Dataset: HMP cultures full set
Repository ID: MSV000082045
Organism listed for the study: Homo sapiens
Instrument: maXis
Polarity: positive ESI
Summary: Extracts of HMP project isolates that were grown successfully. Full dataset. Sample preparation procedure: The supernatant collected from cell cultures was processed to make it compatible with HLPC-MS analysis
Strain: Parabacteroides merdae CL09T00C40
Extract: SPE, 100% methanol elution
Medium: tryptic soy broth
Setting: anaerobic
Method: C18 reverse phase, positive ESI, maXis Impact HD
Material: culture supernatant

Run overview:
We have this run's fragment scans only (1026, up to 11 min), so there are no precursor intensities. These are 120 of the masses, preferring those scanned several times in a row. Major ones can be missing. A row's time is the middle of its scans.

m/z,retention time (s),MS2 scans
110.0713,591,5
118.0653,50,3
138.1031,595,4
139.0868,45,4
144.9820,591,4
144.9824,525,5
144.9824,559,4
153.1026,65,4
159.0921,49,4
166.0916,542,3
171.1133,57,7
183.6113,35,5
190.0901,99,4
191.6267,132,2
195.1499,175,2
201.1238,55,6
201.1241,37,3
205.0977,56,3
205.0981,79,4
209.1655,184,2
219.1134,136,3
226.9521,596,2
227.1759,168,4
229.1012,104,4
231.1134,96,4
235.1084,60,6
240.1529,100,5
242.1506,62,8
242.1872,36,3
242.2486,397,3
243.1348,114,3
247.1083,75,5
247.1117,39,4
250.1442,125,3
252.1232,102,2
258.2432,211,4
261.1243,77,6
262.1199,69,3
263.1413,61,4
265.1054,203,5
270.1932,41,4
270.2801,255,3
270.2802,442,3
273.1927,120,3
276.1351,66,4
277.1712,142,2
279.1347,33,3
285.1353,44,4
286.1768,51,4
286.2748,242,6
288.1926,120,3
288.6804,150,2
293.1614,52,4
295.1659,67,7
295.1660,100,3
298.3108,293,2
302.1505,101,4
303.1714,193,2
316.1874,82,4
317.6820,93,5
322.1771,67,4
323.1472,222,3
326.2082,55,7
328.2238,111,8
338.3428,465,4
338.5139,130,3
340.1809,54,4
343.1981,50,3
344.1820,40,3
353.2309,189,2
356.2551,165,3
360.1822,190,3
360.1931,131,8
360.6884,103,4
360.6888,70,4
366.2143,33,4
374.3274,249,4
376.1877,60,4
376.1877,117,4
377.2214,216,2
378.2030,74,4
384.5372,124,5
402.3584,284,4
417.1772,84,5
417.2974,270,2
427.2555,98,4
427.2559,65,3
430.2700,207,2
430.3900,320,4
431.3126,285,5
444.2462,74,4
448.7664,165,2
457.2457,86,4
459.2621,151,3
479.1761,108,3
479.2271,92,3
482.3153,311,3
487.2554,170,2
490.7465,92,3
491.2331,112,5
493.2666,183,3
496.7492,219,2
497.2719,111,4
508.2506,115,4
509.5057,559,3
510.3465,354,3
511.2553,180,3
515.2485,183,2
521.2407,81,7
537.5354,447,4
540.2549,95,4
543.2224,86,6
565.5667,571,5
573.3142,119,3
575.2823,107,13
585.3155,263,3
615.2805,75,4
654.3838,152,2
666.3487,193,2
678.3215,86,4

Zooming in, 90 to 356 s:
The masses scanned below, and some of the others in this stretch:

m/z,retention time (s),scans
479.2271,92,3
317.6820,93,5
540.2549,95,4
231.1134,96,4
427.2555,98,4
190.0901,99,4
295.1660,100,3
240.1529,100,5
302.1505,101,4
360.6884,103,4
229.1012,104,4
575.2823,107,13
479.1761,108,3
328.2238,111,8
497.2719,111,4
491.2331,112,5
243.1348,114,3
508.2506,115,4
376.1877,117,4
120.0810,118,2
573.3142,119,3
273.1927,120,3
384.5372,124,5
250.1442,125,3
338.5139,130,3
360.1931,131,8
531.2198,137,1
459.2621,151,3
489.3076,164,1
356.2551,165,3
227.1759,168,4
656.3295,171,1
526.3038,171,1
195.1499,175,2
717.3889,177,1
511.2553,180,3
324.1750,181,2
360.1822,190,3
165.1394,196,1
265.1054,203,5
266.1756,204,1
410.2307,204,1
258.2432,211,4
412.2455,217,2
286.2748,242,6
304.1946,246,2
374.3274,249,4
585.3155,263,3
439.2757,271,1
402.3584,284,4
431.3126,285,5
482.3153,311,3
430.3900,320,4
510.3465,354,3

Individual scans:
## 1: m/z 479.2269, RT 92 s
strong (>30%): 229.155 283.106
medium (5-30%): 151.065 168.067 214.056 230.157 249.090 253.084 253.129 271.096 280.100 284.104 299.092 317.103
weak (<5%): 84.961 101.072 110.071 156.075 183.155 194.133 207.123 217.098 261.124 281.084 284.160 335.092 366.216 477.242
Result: C24H32N4NaO5+; most likely C24H32N4O5 as [M+Na]+. No structure assigned. Another ion of the same compound would help confirm this.
Annotated peaks:
m/z 299.092 C17H15O5+
m/z 168.067 C8H10NO3+
m/z 110.071 C5H8N3+

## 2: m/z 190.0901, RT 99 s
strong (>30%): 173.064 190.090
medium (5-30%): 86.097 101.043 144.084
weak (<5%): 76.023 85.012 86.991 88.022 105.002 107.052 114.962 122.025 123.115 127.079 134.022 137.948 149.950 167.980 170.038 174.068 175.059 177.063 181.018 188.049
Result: [M+H]+ of C8H15NO2S; best candidate, uncertain: 2-(2-methylpropyl)-1,3-thiazolidine-4-carboxylic acid, CC(C)CC1NC(C(=O)O)CS1.
Annotated peaks:
m/z 190.090 precursor
m/z 173.064 C8H13O2S+ loss of NH3
m/z 144.084 C7H14NS+ loss of CH2O2
m/z 107.052 C4H11OS+ loss of C4H5NO
m/z 101.043 C5H9S+ loss of C3H7NO2
m/z 88.022 C3H6NS+
m/z 86.991 C3H3OS+
m/z 86.097 C5H12N+
Ranked candidates for C8H15NO2S [M+H]+:
2-(2-methylpropyl)-1,3-thiazolidine-4-carboxylic acid, CC(C)CC1NC(C(=O)O)CS1 (0.65)
2-butan-2-yl-1,3-thiazolidine-4-carboxylic acid, CCC(C)C1NC(C(=O)O)CS1 (0.05)
something else (0.30)

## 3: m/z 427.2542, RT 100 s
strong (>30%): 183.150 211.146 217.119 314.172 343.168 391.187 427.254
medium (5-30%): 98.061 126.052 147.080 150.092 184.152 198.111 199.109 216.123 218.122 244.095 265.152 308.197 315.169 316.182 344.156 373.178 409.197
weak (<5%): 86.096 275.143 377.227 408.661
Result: C20H35N4O6+; most likely C20H34N4O6 as [M+H]+. No structure assigned.
Annotated peaks:
m/z 427.254 precursor
m/z 314.172 C14H24N3O5+
m/z 308.197 C16H26N3O3+
m/z 217.119 C9H17N2O4+
m/z 216.123 C10H18NO4+
m/z 211.146 C11H19N2O2+
m/z 199.109 C9H15N2O3+
m/z 183.150 C10H19N2O+
m/z 150.092 C9H12NO+
m/z 147.080 C10H11O+
m/z 98.061 C5H8NO+
m/z 86.096 C5H12N+
Ranked candidates for C20H34N4O6 [M+H]+:
CCC(C)C(N)C(=O)N1CCCC1C(=O)N1CCCC1C(=O)NC(C(=O)O)C(C)O (in silico) (0.08)
CC(C)CC(N)C(=O)N1CCCC1C(=O)N1CCCC1C(=O)NC(C(=O)O)C(C)O (in silico) (0.04)
something else (0.88)

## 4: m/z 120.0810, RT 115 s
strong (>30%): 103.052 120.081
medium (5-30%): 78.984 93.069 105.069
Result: Composition C8H10N+; not identified further. May be an in-source fragment.

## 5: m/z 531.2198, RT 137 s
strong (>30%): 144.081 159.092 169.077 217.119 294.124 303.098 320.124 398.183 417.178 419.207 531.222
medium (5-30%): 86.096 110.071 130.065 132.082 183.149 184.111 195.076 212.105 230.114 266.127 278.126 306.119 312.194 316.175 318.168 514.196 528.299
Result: Tentative composition C24H31N6O8+.
Annotated peaks:
m/z 531.222 precursor
m/z 514.196 C24H28N5O8+ loss of NH3
m/z 417.178 C20H25N4O6+
m/z 320.124 C15H18N3O5+
m/z 303.098 C15H15N2O5+
m/z 294.124 C17H16N3O2+
m/z 230.114 C9H16N3O4+
m/z 195.076 C9H11N2O3+
m/z 184.111 C13H14N+
m/z 183.149 C10H19N2O+
m/z 169.077 C11H9N2+
m/z 159.092 C10H11N2+
m/z 144.081 C10H10N+
m/z 132.082 C9H10N+
m/z 130.065 C9H8N+
m/z 110.071 C5H8N3+
m/z 86.096 C5H12N+

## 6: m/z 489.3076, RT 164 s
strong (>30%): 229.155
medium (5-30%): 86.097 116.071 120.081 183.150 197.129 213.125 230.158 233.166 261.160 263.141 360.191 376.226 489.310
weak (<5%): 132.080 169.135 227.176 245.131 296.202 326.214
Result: C26H41N4O5+; most likely C26H40N4O5 as [M+H]+. No structure assigned.
Annotated peaks:
m/z 489.310 precursor
m/z 360.191 C19H26N3O4+
m/z 261.160 C15H21N2O2+
m/z 233.166 C14H21N2O+
m/z 229.155 C11H21N2O3+
m/z 213.125 C10H17N2O3+
m/z 197.129 C10H17N2O2+
m/z 183.150 C10H19N2O+
m/z 169.135 C9H17N2O+
m/z 116.071 C5H10NO2+
m/z 86.097 C5H12N+

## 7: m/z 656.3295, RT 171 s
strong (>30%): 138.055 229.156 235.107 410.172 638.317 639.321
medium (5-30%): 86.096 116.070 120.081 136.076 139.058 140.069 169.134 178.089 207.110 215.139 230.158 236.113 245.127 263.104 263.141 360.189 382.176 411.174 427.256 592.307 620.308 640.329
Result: Neutral losses: H2O to 638.317. Small ions: 116.070 C5H10NO2+, 86.096 C5H12N+. Candidate ion formulas, none certain: C36H47N3NaO7+, score 0.27.

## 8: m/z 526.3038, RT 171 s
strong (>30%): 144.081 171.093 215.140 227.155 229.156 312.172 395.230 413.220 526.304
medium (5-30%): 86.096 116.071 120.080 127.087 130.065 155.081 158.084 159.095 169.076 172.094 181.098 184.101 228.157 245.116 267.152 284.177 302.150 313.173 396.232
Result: Small ions: 144.081 C10H10N+, 130.065 C9H8N+, 127.087 C6H11N2O+, 116.071 C5H10NO2+, 86.096 C5H12N+.

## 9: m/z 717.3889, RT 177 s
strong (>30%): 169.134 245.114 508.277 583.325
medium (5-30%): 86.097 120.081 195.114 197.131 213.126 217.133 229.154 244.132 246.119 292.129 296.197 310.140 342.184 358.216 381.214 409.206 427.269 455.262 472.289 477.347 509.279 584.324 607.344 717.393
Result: Small ions: 86.097 C5H12N+.

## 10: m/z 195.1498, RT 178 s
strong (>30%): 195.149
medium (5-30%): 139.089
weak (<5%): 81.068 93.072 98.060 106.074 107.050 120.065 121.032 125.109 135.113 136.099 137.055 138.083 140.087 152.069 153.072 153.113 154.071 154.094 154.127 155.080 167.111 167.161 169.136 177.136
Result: Tentative composition C11H19N2O+.

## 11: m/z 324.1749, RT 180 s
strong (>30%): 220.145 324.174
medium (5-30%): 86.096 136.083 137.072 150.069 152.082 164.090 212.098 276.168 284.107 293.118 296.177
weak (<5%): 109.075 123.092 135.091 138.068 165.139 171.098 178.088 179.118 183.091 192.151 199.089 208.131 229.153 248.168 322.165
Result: Small ions: 165.139 C10H17N2+, 123.092 C7H11N2+, 86.096 C5H12N+.

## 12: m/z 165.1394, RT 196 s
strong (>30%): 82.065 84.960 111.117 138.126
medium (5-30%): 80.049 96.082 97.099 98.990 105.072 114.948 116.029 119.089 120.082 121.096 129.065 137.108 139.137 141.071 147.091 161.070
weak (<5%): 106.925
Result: Tentative composition C10H17N2+. This scan alone may not settle the call. Much of the strong signal is not assigned to this ion.

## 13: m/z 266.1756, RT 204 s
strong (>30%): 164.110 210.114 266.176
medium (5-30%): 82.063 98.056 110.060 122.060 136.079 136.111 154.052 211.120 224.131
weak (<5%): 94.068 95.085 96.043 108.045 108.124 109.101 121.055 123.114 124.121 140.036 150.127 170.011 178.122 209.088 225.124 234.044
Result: C15H24NO3+; most likely C15H23NO3 as [M+H]+. No structure assigned.
Annotated peaks:
m/z 266.176 precursor
m/z 210.114 C11H16NO3+ loss of C4H8
m/z 178.122 C11H16NO+ loss of C4H8O2
m/z 136.111 C9H14N+
m/z 122.060 C7H8NO+
m/z 110.060 C6H8NO+
m/z 108.045 C6H6NO+
m/z 95.085 C7H11+

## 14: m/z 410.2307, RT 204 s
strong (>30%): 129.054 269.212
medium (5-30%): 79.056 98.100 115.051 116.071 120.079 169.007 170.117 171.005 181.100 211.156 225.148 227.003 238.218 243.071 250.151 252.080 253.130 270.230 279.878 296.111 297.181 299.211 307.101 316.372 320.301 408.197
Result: Fragments are those of a lysophosphatidylethanolamine. Mass fits LPE 13:1, C18H36NO7P, as [M+H]+. Double-bond position and branching are not determined.
Annotated peaks:
m/z 297.181 C13H30O5P+
m/z 269.212 C16H29O3+
m/z 238.218 C15H28NO+
m/z 225.148 C13H21O3+
m/z 171.005 C3H8O6P+
m/z 170.117 C9H16NO2+
m/z 129.054 C6H9O3+
m/z 116.071 C5H10NO2+

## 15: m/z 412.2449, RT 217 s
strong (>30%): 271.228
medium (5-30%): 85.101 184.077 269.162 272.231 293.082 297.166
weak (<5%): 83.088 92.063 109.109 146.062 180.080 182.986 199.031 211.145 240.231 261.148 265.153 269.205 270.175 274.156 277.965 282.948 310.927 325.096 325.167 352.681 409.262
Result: Composition C18H39NO7P+; not identified further.
Annotated peaks:
m/z 271.228 C16H31O3+
m/z 240.231 C15H30NO+
m/z 184.077 C12H10NO+
m/z 85.101 C6H13+

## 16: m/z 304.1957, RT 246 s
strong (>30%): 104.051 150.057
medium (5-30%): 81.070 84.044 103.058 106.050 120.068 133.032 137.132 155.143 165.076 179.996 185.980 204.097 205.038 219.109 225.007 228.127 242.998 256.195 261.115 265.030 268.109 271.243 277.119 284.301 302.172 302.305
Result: Tentative composition C15H30NO3S+.

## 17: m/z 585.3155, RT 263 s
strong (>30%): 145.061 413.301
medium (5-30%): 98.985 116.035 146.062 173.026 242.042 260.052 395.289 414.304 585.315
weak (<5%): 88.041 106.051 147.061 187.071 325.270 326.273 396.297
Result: C25H50N2O11P+; most likely C25H49N2O11P as [M+H]+. No structure assigned.
Annotated peaks:
m/z 585.315 precursor
m/z 242.042 C6H13NO7P+
m/z 145.061 C5H9N2O3+
m/z 116.035 C4H6NO3+
m/z 98.985 H4O4P+
Ranked candidates for C25H49N2O11P [M+H]+:
CC(C)CCCCCCCCCCCC(O)CC(=O)NCC(=O)NC(COP(=O)(O)OCC(O)CO)C(=O)O (in silico) (0.15)
something else (0.85)

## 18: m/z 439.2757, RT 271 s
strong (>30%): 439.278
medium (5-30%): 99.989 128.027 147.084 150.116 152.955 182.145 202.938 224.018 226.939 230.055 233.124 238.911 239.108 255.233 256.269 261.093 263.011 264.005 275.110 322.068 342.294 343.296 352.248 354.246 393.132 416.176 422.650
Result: Composition C21H40N2NaO6+; not identified further. Another ion of the same compound would help confirm this.

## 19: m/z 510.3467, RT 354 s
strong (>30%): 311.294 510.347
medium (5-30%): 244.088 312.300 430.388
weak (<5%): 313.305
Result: Candidate ion formulas, none certain: C25H52NO7S+, score 0.12.

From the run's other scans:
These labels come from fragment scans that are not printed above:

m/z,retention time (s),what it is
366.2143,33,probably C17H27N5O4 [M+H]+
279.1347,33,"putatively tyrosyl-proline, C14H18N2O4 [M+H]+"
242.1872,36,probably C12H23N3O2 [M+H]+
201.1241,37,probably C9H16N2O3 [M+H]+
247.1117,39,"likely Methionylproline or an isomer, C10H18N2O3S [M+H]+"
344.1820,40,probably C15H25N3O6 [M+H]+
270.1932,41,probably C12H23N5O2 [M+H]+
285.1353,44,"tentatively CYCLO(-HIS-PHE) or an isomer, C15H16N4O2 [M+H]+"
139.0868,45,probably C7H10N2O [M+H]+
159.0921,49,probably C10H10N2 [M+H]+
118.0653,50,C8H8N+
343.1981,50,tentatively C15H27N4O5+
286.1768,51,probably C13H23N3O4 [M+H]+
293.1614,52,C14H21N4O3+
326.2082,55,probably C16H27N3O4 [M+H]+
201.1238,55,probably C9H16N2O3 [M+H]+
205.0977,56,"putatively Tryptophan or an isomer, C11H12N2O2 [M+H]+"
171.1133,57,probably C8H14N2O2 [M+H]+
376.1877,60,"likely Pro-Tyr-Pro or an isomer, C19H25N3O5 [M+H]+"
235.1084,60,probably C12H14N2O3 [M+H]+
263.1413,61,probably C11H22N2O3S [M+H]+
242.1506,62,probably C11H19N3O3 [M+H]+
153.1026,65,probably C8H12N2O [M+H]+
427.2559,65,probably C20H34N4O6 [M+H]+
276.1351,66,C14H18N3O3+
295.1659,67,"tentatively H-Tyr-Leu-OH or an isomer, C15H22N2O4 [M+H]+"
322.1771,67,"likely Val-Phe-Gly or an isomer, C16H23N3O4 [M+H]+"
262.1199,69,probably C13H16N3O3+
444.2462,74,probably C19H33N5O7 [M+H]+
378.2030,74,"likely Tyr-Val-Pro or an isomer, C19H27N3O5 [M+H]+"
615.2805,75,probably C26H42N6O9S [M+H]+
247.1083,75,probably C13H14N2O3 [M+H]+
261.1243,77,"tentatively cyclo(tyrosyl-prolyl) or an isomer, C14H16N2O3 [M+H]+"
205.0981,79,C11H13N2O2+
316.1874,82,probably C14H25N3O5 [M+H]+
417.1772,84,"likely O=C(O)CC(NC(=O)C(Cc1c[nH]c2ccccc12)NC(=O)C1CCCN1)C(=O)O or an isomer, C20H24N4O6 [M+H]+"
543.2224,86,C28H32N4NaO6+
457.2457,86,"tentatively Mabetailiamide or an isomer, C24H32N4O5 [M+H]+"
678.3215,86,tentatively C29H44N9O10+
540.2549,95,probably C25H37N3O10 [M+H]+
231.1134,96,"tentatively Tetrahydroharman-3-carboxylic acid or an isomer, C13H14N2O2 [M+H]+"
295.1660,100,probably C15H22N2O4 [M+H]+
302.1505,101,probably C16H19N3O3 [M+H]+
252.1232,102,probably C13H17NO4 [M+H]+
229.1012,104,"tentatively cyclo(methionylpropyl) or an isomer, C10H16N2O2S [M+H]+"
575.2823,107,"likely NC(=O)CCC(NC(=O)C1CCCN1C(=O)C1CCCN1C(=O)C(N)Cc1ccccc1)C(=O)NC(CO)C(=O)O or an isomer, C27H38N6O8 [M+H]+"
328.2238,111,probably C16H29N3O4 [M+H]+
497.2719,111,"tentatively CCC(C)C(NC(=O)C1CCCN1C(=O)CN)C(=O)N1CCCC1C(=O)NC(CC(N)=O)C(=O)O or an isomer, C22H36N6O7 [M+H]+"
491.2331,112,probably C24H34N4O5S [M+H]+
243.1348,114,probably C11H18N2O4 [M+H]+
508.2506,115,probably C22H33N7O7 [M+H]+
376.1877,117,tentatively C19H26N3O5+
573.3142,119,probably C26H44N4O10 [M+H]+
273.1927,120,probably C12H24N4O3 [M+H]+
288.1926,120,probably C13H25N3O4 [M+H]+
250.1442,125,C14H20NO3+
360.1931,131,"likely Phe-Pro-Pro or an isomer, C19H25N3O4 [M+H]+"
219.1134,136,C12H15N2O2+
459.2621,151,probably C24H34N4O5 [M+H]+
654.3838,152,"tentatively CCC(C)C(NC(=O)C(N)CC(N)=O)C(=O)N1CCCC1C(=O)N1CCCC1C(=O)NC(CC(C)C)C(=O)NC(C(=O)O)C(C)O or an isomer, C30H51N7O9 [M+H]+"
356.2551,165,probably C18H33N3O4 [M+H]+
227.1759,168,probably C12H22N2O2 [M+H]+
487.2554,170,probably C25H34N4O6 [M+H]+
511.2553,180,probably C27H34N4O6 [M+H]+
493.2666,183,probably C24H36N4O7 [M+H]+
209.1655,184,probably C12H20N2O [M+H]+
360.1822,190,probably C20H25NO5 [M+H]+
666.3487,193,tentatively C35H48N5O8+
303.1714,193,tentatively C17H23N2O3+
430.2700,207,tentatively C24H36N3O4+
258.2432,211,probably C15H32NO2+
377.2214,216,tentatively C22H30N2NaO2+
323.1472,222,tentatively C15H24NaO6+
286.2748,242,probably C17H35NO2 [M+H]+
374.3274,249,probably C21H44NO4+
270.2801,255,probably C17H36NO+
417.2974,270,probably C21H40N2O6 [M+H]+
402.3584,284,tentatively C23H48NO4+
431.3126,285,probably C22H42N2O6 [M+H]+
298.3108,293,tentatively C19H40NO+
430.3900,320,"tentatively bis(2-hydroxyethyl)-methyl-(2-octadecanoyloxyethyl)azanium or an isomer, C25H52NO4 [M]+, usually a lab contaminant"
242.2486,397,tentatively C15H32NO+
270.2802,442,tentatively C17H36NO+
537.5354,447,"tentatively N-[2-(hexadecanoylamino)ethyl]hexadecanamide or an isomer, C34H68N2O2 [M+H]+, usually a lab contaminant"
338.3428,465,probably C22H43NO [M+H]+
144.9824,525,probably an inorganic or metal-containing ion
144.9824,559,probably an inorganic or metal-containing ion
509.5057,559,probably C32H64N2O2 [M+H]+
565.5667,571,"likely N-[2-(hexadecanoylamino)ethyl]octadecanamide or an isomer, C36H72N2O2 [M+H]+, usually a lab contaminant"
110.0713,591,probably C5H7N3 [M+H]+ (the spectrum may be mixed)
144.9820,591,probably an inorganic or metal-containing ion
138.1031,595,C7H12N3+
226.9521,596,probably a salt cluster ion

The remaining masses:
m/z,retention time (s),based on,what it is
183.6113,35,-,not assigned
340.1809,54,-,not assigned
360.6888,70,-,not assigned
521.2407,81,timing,probably [2M+H]+ of the molecule that gives 261.1243 (tentatively cyclo(tyrosyl-prolyl) or an isomer)
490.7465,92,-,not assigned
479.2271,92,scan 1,probably C24H32N4O5 [M+Na]+
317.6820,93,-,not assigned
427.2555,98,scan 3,probably C20H34N4O6 [M+H]+
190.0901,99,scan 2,"tentatively 2-(2-methylpropyl)-1,3-thiazolidine-4-carboxylic acid, C8H15NO2S [M+H]+"
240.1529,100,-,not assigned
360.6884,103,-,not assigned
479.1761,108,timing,probably [2M+Na]+ of the molecule that gives 229.1012 (tentatively cyclo(methionylpropyl) or an isomer)
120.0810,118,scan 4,probably C8H10N+
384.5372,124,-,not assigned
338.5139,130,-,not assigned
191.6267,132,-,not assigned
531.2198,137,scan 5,tentatively C24H31N6O8+
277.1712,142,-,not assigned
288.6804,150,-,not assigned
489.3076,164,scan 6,probably C26H40N4O5 [M+H]+
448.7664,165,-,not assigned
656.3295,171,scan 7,not assigned
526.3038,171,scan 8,not assigned
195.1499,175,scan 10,tentatively C11H19N2O+
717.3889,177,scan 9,not assigned
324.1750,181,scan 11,not assigned
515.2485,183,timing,probably [M+Na]+ of the molecule that gives 493.2666 (C24H36N4O7)
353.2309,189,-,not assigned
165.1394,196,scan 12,tentatively C10H17N2+ (the spectrum may be mixed)
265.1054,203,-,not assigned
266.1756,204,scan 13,probably C15H23NO3 [M+H]+
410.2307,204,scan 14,"LPE 13:1, C18H36NO7P [M+H]+"
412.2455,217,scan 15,C18H39NO7P+
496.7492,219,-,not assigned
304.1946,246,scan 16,tentatively C15H30NO3S+
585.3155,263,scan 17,probably C25H49N2O11P [M+H]+
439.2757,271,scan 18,probably C21H40N2NaO6+
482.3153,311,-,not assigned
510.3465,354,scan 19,not assigned
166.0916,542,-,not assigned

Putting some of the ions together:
- At 77 s, 2 masses probably come from one molecule, tentatively cyclo(tyrosyl-prolyl) or an isomer (C14H16N2O3): 261.1243 [M+H]+ and 521.2407 [2M+H]+.
- At 104 s, 2 masses probably come from one molecule, tentatively cyclo(methionylpropyl) or an isomer (C10H16N2O2S): 229.1012 [M+H]+ and 479.1761 [2M+Na]+.
- At 183 s, 2 masses probably come from one molecule, C24H36N4O7: 493.2666 [M+H]+ and 515.2485 [M+Na]+.